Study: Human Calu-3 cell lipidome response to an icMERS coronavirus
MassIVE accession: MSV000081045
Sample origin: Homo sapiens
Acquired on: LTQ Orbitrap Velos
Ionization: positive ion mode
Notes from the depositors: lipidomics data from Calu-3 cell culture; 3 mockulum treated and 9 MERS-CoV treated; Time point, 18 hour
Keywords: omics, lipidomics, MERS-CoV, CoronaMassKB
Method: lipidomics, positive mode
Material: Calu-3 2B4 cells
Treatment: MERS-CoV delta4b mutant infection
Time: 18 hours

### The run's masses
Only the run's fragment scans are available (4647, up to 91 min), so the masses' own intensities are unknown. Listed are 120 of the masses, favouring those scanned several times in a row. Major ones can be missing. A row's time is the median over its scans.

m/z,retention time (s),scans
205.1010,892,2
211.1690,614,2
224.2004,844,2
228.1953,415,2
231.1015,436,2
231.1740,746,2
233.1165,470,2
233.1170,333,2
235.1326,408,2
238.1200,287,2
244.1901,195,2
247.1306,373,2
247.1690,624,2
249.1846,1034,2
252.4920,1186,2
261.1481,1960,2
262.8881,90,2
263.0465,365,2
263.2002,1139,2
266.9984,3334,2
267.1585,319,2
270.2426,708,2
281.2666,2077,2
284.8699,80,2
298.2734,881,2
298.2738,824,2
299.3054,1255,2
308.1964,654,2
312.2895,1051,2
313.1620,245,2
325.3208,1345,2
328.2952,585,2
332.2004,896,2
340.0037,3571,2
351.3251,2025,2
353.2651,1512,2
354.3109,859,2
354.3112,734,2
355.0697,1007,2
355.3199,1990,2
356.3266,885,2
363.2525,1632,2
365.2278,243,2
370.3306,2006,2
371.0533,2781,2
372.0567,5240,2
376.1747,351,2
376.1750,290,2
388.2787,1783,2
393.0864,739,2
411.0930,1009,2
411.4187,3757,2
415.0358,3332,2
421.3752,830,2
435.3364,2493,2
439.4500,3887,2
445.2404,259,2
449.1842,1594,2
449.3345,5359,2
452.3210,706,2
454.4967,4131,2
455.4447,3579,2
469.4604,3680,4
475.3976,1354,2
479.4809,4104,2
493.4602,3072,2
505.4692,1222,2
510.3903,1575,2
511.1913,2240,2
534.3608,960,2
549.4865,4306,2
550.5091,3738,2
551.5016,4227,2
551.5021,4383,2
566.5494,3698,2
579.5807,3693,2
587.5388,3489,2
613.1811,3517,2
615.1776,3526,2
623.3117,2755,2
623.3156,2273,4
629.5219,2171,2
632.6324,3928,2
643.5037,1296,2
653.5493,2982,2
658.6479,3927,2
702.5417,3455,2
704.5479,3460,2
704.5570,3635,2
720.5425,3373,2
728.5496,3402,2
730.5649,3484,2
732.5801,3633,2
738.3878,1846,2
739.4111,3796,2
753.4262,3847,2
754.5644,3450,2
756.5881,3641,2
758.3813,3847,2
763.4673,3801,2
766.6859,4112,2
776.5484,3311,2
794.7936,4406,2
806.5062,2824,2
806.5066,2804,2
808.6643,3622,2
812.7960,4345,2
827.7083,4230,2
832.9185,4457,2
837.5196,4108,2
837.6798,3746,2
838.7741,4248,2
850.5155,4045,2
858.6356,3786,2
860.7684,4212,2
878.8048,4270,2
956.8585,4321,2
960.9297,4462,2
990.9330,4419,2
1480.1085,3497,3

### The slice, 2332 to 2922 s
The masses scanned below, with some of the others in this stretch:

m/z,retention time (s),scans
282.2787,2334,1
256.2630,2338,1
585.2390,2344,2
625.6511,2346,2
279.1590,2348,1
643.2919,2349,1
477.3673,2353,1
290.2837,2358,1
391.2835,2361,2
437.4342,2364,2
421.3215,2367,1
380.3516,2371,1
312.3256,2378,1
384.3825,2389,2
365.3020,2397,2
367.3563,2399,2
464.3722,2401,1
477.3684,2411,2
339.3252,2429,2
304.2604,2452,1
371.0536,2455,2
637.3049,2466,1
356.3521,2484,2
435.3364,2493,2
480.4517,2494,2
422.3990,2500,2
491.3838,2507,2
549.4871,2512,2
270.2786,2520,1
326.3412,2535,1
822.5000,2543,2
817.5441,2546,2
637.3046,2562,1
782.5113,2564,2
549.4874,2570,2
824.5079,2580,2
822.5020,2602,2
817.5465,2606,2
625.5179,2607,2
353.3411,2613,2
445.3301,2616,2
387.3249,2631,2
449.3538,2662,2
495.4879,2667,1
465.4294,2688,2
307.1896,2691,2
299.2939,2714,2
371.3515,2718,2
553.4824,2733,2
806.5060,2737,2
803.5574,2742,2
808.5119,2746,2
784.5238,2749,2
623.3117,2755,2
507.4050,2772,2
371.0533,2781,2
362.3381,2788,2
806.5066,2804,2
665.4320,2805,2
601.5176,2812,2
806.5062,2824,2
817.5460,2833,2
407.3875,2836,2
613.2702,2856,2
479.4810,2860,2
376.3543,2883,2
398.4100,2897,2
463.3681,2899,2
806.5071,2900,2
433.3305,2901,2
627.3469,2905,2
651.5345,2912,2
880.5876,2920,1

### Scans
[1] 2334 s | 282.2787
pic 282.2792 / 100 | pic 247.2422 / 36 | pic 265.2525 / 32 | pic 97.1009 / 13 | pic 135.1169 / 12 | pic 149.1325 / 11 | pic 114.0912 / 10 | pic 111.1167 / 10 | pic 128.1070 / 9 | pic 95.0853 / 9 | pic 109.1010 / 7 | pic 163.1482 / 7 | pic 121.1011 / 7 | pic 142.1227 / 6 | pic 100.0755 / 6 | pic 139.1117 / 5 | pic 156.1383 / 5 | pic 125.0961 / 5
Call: A weak lead: FA 18:1 amide, C18H35NO, [M+H]+.
Assigned peaks: 95.0853 C7H11+; 97.1009 C7H13+; 100.0755 C5H10NO+; 109.1010 C8H13+; 111.1167 C8H15+; 114.0912 C6H12NO+; 121.1011 C9H13+; 125.0961 C8H13O+; 128.1070 C7H14NO+; 135.1169 C10H15+; 139.1117 C9H15O+; 142.1227 C8H16NO+; 149.1325 C11H17+; 156.1383 C9H18NO+; 247.2422 C18H31+ (H2O + NH3 lost); 265.2525 C18H33O+ (NH3 lost); 282.2792 precursor

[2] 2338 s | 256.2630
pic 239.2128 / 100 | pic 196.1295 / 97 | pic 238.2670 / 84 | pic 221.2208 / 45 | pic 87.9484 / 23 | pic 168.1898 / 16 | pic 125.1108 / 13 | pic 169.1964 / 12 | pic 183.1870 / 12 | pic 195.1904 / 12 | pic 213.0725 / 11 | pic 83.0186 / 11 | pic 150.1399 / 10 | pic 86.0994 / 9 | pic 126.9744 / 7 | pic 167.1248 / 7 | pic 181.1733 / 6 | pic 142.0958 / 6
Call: Ion formula probably C16H34NO+. Much of the strong signal is not assigned to this ion.

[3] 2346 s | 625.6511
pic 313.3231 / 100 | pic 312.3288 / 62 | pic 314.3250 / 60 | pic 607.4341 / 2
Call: Ion formula probably C40H83N2O2+. The selected precursor is its M+2 isotope peak.

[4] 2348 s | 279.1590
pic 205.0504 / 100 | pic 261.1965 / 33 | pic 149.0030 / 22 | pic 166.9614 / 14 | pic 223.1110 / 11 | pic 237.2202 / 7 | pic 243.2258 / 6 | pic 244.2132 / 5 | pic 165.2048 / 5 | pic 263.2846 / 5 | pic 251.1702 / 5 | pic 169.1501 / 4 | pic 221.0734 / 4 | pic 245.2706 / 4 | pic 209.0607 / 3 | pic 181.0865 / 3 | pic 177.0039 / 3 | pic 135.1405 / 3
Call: Ion formula C16H23O4+; adduct and structure open. This scan alone may not settle the call. Much of the strong signal is not assigned to this ion.

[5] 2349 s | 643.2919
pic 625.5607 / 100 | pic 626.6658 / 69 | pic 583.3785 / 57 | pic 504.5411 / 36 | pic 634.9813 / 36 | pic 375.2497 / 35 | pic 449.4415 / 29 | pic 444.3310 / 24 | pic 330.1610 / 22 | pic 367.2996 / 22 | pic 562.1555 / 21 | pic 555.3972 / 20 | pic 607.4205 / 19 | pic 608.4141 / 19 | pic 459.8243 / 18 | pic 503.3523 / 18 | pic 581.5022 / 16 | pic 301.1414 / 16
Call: Ion formula C33H50NaO7P2+; adduct and structure open. Another ion of the same compound would help confirm this.

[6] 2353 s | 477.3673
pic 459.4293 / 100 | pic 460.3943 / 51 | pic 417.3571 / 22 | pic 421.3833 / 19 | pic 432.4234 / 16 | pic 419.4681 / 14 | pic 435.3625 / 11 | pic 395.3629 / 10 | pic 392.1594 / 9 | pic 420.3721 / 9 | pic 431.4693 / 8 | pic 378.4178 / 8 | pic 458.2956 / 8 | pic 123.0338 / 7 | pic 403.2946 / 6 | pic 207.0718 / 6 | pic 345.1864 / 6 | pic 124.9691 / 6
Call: Ion formula probably C28H49N2O4+. This scan alone may not settle the call. Much of the strong signal is not assigned to this ion.

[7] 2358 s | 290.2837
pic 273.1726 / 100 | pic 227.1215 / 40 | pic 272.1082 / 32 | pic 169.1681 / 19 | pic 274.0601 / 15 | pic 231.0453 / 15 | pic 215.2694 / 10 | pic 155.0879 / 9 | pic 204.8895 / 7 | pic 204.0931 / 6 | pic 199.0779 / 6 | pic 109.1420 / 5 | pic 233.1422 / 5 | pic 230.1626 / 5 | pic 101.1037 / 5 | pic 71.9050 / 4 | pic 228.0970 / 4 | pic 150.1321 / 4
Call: Ion formula probably C20H36N+. Much of the strong signal is not assigned to this ion.

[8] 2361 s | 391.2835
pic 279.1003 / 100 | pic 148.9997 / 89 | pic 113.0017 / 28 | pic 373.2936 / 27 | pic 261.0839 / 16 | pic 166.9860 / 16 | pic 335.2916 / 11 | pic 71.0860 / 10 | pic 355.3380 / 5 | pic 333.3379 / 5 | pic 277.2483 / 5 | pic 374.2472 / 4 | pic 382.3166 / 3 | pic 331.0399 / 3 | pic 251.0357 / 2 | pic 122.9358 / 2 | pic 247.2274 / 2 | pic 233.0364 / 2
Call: Ion formula probably C24H39O4+. Much of the strong signal is not assigned to this ion.

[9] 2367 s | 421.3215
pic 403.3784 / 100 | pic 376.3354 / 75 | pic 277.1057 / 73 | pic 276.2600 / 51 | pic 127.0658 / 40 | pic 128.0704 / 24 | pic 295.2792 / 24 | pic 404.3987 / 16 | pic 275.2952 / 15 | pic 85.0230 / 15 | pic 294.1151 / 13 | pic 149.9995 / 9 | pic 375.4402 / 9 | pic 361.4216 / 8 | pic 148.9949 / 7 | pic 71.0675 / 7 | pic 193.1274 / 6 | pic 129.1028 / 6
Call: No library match. Formula: undetermined. Low-mass fragments fit 129.1028 C6H13N2O+, 128.0704 C6H10NO2+.

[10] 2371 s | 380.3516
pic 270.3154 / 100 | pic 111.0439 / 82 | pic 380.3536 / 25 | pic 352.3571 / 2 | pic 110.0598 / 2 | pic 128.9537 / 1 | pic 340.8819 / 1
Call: Ion formula C24H46NO2+; adduct and structure open.
Assigned peaks: 111.0439 C6H7O2+; 270.3154 C18H40N+; 380.3536 precursor

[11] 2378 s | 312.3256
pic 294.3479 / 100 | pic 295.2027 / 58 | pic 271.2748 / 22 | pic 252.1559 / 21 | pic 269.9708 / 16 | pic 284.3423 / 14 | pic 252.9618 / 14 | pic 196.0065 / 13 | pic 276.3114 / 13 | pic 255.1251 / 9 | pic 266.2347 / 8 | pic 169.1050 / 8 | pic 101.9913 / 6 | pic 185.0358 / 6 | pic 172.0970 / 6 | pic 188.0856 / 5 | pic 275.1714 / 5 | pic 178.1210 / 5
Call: Ion formula probably C20H42NO+. This scan alone may not settle the call.

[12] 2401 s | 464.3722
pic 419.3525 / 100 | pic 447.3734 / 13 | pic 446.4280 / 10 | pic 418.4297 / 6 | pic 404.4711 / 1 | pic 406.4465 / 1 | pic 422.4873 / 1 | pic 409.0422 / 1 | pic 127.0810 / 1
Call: Ion formula probably C28H50NO4+.
Assigned peaks: 419.3525 C27H47O3+ (CH3NO lost)

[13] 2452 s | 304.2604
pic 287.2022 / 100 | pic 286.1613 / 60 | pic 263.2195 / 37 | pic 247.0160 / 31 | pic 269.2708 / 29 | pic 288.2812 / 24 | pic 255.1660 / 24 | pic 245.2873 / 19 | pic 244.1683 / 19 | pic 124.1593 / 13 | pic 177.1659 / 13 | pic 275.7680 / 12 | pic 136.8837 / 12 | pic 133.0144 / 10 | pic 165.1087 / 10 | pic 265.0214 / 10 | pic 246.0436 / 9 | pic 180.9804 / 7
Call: Ion formula C18H35NNaO+; adduct and structure open. Another ion of the same compound would help confirm this. Much of the strong signal is not assigned to this ion.

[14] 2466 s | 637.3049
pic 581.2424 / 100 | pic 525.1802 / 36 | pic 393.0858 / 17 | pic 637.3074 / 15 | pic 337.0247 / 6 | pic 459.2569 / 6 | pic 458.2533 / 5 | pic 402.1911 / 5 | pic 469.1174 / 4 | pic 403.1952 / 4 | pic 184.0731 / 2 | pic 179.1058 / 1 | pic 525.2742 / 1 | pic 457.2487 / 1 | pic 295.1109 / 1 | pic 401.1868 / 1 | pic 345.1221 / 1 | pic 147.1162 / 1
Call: Tentatively CC(C)(C)c1ccc(OP2(=O)OCC3(CO2)COP(=O)(Oc2ccc(C(C)(C)C)cc2C(C)(C)C)OC3)c(C(C)(C)C)c1 (C33H50O8P2, [M+H]+). This scan alone may not settle the call.
Assigned peaks: 393.0858 C15H23O8P2+; 469.1174 C21H27O8P2+; 525.1802 C25H35O8P2+; 581.2424 C29H43O8P2+ (C4H8 lost); 637.3074 precursor
Structure candidates for C33H50O8P2 [M+H]+, most likely first: 0.60 CC(C)(C)c1ccc(OP2(=O)OCC3(CO2)COP(=O)(Oc2ccc(C(C)(C)C)cc2C(C)(C)C)OC3)c(C(C)(C)C)c1; 0.40 something else

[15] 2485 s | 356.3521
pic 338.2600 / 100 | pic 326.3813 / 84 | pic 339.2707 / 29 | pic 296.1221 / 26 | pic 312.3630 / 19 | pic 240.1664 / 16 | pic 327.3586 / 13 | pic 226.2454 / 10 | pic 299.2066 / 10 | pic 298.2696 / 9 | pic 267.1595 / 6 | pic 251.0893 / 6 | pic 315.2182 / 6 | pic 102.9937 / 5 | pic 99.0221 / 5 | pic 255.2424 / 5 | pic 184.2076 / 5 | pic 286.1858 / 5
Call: Ion formula probably C22H46NO2+. Much of the strong signal is not assigned to this ion.

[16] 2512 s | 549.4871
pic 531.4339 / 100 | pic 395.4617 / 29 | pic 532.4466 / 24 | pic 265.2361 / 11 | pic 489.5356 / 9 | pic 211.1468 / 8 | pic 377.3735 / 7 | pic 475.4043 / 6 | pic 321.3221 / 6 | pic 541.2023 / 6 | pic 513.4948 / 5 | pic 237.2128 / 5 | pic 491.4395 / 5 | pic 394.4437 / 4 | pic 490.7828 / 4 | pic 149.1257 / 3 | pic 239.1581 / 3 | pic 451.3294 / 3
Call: Ion formula C35H65O4+; adduct and structure open. This scan alone may not settle the call. Much of the strong signal is not assigned to this ion.

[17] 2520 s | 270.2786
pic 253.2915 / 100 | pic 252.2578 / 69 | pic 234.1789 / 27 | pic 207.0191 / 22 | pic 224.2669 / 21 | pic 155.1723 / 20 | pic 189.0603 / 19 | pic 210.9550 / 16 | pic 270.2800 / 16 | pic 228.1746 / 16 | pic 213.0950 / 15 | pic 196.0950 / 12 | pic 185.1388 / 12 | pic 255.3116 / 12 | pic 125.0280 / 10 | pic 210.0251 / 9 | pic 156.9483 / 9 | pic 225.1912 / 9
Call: Ion formula probably C17H36NO+. This scan alone may not settle the call. Much of the strong signal is not assigned to this ion.

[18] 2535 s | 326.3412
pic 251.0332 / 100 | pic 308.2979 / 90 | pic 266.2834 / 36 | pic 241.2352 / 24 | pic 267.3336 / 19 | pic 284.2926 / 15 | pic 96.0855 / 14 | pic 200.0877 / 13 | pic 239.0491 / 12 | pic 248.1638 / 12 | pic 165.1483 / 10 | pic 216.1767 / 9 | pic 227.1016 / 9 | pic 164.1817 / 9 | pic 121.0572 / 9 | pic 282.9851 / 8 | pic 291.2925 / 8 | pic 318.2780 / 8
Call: Ion formula probably C21H44NO+. Much of the strong signal is not assigned to this ion.

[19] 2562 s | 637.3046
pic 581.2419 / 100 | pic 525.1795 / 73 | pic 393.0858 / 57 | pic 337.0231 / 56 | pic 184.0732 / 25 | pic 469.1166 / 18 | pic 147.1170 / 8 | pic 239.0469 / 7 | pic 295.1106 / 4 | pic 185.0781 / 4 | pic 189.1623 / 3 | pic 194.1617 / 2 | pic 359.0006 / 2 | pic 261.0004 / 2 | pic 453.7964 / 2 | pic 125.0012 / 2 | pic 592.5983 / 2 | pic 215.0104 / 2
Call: Likely formula C33H50O8P2 ([M+H]+, ion C33H51O8P2+).
Assigned peaks: 147.1170 C11H15+; 239.0469 C11H12O4P+; 295.1106 C22H15O+; 337.0231 C11H15O8P2+; 393.0858 C15H23O8P2+; 469.1166 C21H27O8P2+; 525.1795 C25H35O8P2+; 581.2419 C29H43O8P2+ (C4H8 lost)
Structure candidates for C33H50O8P2 [M+H]+, most likely first: 0.38 CC(C)(C)c1ccc(OP2(=O)OCC3(CO2)COP(=O)(Oc2ccc(C(C)(C)C)cc2C(C)(C)C)OC3)c(C(C)(C)C)c1; 0.62 something else

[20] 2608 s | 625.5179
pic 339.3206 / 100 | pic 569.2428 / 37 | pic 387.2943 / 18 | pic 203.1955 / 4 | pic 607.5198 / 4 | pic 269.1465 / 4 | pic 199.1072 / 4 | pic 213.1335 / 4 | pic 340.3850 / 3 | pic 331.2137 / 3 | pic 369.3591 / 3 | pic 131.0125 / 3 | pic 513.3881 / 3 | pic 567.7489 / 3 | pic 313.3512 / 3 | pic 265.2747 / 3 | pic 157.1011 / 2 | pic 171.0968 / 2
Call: Ion formula probably C41H69O4+. Much of the strong signal is not assigned to this ion.

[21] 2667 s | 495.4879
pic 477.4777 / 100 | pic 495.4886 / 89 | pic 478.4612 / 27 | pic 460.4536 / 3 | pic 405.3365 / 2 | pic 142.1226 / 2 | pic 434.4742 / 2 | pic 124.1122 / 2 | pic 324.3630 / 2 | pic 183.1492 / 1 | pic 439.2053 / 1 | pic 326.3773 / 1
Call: Likely formula C31H62N2O2 ([M+H]+, ion C31H63N2O2+).
Assigned peaks: 477.4777 C31H61N2O+ (H2O lost); 478.4612 C31H60NO2+ (NH3 lost); 495.4886 precursor

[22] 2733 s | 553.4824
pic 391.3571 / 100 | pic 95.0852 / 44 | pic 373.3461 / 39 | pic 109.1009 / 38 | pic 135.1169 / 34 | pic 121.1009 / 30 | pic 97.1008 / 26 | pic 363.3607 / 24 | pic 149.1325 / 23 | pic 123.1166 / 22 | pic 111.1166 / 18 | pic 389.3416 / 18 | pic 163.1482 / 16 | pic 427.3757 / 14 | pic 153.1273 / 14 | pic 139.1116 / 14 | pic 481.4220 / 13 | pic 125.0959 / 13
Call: Ion formula probably C34H65O5+.
Assigned peaks: 95.0852 C7H11+; 97.1008 C7H13+; 109.1009 C8H13+; 111.1166 C8H15+; 121.1009 C9H13+; 123.1166 C9H15+; 125.0959 C8H13O+; 135.1169 C10H15+; 139.1116 C9H15O+; 149.1325 C11H17+; 153.1273 C10H17O+; 163.1482 C12H19+; 363.3607 C25H47O+; 391.3571 C26H47O2+

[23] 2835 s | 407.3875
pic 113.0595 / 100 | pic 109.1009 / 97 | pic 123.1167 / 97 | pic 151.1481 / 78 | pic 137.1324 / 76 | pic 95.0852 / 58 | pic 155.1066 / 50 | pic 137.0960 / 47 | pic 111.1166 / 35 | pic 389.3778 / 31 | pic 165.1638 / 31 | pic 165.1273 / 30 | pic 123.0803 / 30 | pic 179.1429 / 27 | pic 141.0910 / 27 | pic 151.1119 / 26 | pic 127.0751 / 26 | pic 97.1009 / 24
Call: Ion formula C27H51O2+; adduct and structure open.
Assigned peaks: 95.0852 C7H11+; 97.1009 C7H13+; 109.1009 C8H13+; 111.1166 C8H15+; 113.0595 C6H9O2+; 123.0803 C8H11O+; 123.1167 C9H15+; 127.0751 C7H11O2+; 137.0960 C9H13O+; 137.1324 C10H17+; 141.0910 C8H13O2+; 151.1119 C10H15O+; 151.1481 C11H19+; 155.1066 C9H15O2+; 165.1273 C11H17O+; 165.1638 C12H21+; 179.1429 C12H19O+; 389.3778 C27H49O+ (H2O lost)

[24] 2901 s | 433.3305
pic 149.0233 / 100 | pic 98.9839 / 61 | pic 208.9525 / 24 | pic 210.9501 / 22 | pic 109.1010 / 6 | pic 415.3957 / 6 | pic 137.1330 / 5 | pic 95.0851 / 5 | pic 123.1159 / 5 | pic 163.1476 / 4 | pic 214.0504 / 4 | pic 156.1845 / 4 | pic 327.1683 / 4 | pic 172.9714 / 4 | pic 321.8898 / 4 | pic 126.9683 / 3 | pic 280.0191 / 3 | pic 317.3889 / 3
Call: Ion formula probably C27H45O4+.

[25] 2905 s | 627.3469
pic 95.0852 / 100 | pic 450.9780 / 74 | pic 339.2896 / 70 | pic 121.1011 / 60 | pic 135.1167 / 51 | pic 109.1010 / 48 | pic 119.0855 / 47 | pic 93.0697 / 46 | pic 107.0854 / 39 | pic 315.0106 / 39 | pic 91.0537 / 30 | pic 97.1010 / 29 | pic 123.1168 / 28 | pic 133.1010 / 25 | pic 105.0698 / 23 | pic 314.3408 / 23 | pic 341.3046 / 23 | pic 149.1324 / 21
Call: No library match. Formula: undetermined. Low-mass fragments fit 149.1324 C11H17+, 135.1167 C10H15+, 133.1010 C10H13+, 123.1168 C9H15+, 121.1011 C9H13+, 119.0855 C9H11+, 109.1010 C8H13+, 107.0854 C8H11+, 105.0698 C8H9+, 97.1010 C7H13+, 95.0852 C7H11+, 93.0697 C7H9+, 91.0537 C7H7+. Often a marker: 91.0537 (benzyl or tropylium); isomers are possible.

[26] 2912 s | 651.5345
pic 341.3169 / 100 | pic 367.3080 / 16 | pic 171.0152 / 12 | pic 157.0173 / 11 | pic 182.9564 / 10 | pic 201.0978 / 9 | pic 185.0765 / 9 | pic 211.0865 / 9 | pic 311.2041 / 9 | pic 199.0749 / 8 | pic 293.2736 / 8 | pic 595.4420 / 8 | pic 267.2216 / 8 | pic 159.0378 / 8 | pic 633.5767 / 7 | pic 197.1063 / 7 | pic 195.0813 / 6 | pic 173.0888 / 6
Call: Ion formula C43H71O4+; adduct and structure open. This scan alone may not settle the call.

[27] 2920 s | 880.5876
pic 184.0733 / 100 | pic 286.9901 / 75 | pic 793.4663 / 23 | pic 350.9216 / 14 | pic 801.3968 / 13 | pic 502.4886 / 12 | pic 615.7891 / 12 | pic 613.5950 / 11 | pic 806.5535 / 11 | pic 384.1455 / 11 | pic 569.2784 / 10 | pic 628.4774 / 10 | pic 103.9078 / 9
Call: Lipid: PC 44:11 (C52H82NO8P, [M+H]+).
Assigned peaks: 184.0733 C5H15NO4P+

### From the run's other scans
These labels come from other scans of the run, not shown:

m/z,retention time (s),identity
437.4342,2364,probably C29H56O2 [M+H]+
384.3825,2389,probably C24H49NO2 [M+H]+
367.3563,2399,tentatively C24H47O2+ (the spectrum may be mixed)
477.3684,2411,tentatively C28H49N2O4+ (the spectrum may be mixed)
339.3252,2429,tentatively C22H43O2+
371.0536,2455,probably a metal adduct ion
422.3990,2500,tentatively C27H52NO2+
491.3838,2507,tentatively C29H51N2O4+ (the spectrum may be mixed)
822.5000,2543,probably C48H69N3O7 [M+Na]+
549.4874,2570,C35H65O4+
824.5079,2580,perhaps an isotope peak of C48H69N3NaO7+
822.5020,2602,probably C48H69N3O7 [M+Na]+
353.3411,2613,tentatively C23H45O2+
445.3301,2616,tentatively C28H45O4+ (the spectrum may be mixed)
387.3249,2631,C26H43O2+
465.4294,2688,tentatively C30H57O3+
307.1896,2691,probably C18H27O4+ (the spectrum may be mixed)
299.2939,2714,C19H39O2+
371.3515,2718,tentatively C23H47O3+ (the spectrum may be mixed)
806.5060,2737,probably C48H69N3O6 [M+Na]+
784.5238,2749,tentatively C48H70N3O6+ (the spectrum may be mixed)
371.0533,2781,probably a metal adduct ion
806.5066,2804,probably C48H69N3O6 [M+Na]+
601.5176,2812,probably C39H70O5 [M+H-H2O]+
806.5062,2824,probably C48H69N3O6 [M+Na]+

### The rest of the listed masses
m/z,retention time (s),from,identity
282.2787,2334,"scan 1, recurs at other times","tentatively FA 18:1 amide, C18H35NO [M+H]+, usually a lab contaminant (perhaps background, or a peak's tail)"
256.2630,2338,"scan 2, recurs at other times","tentatively C16H34NO+ (the spectrum may be mixed) (perhaps background, or a peak's tail)"
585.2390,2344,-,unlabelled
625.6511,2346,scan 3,perhaps an isotope peak of C40H83N2O2+
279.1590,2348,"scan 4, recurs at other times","probably C16H23O4+ (the spectrum may be mixed) (perhaps background, or a peak's tail)"
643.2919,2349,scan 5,probably C33H50NaO7P2+
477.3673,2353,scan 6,tentatively C28H49N2O4+ (the spectrum may be mixed)
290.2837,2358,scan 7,tentatively C20H36N+ (the spectrum may be mixed)
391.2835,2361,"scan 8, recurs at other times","tentatively C24H39O4+ (the spectrum may be mixed) (perhaps background, or a peak's tail)"
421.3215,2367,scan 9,unlabelled
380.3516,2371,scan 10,C24H46NO2+
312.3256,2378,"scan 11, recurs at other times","tentatively C20H42NO+ (perhaps background, or a peak's tail)"
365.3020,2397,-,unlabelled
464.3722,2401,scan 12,tentatively C28H50NO4+
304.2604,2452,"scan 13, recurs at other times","probably C18H35NNaO+ (the spectrum may be mixed) (perhaps background, or a peak's tail)"
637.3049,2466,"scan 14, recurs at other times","tentatively CC(C)(C)c1ccc(OP2(=O)OCC3(CO2)COP(=O)(Oc2ccc(C(C)(C)C)cc2C(C)(C)C)OC3)c(C(C)(C)C)c1, C33H50O8P2 [M+H]+, usually a lab contaminant (perhaps background, or a peak's tail)"
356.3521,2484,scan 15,tentatively C22H46NO2+ (the spectrum may be mixed)
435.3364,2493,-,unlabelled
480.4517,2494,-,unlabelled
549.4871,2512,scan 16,probably C35H65O4+ (the spectrum may be mixed)
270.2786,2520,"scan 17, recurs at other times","tentatively C17H36NO+ (the spectrum may be mixed) (perhaps background, or a peak's tail)"
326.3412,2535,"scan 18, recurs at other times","tentatively C21H44NO+ (the spectrum may be mixed) (perhaps background, or a peak's tail)"
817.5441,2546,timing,probably [M+NH4]+ of the molecule that gives 822.5000 (C48H69N3O7)
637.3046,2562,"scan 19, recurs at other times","probably C33H50O8P2 [M+H]+ (perhaps background, or a peak's tail)"
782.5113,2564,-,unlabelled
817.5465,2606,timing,probably [M+NH4]+ of the molecule that gives 822.5020 (C48H69N3O7)
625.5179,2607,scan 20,tentatively C41H69O4+ (the spectrum may be mixed)
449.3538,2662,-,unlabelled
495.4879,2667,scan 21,probably C31H62N2O2 [M+H]+
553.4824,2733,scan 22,tentatively C34H65O5+
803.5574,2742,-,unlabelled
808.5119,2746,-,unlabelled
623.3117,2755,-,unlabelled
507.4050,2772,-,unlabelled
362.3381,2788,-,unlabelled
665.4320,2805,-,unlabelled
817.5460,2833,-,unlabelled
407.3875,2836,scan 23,C27H51O2+
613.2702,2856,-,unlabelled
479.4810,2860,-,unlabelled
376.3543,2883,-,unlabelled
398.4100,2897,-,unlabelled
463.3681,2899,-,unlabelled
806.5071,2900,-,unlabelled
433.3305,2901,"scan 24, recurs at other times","tentatively C27H45O4+ (perhaps background, or a peak's tail)"
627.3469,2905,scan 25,unlabelled
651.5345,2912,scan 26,probably C43H71O4+
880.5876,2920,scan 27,"PC 44:11, C52H82NO8P [M+H]+"

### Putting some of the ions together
- At 2543 s, 2 masses probably come from one molecule, C48H69N3O7: 822.5000 [M+Na]+ and 817.5441 [M+NH4]+.
- At 2602 s, 2 masses probably come from one molecule, C48H69N3O7: 822.5020 [M+Na]+ and 817.5465 [M+NH4]+.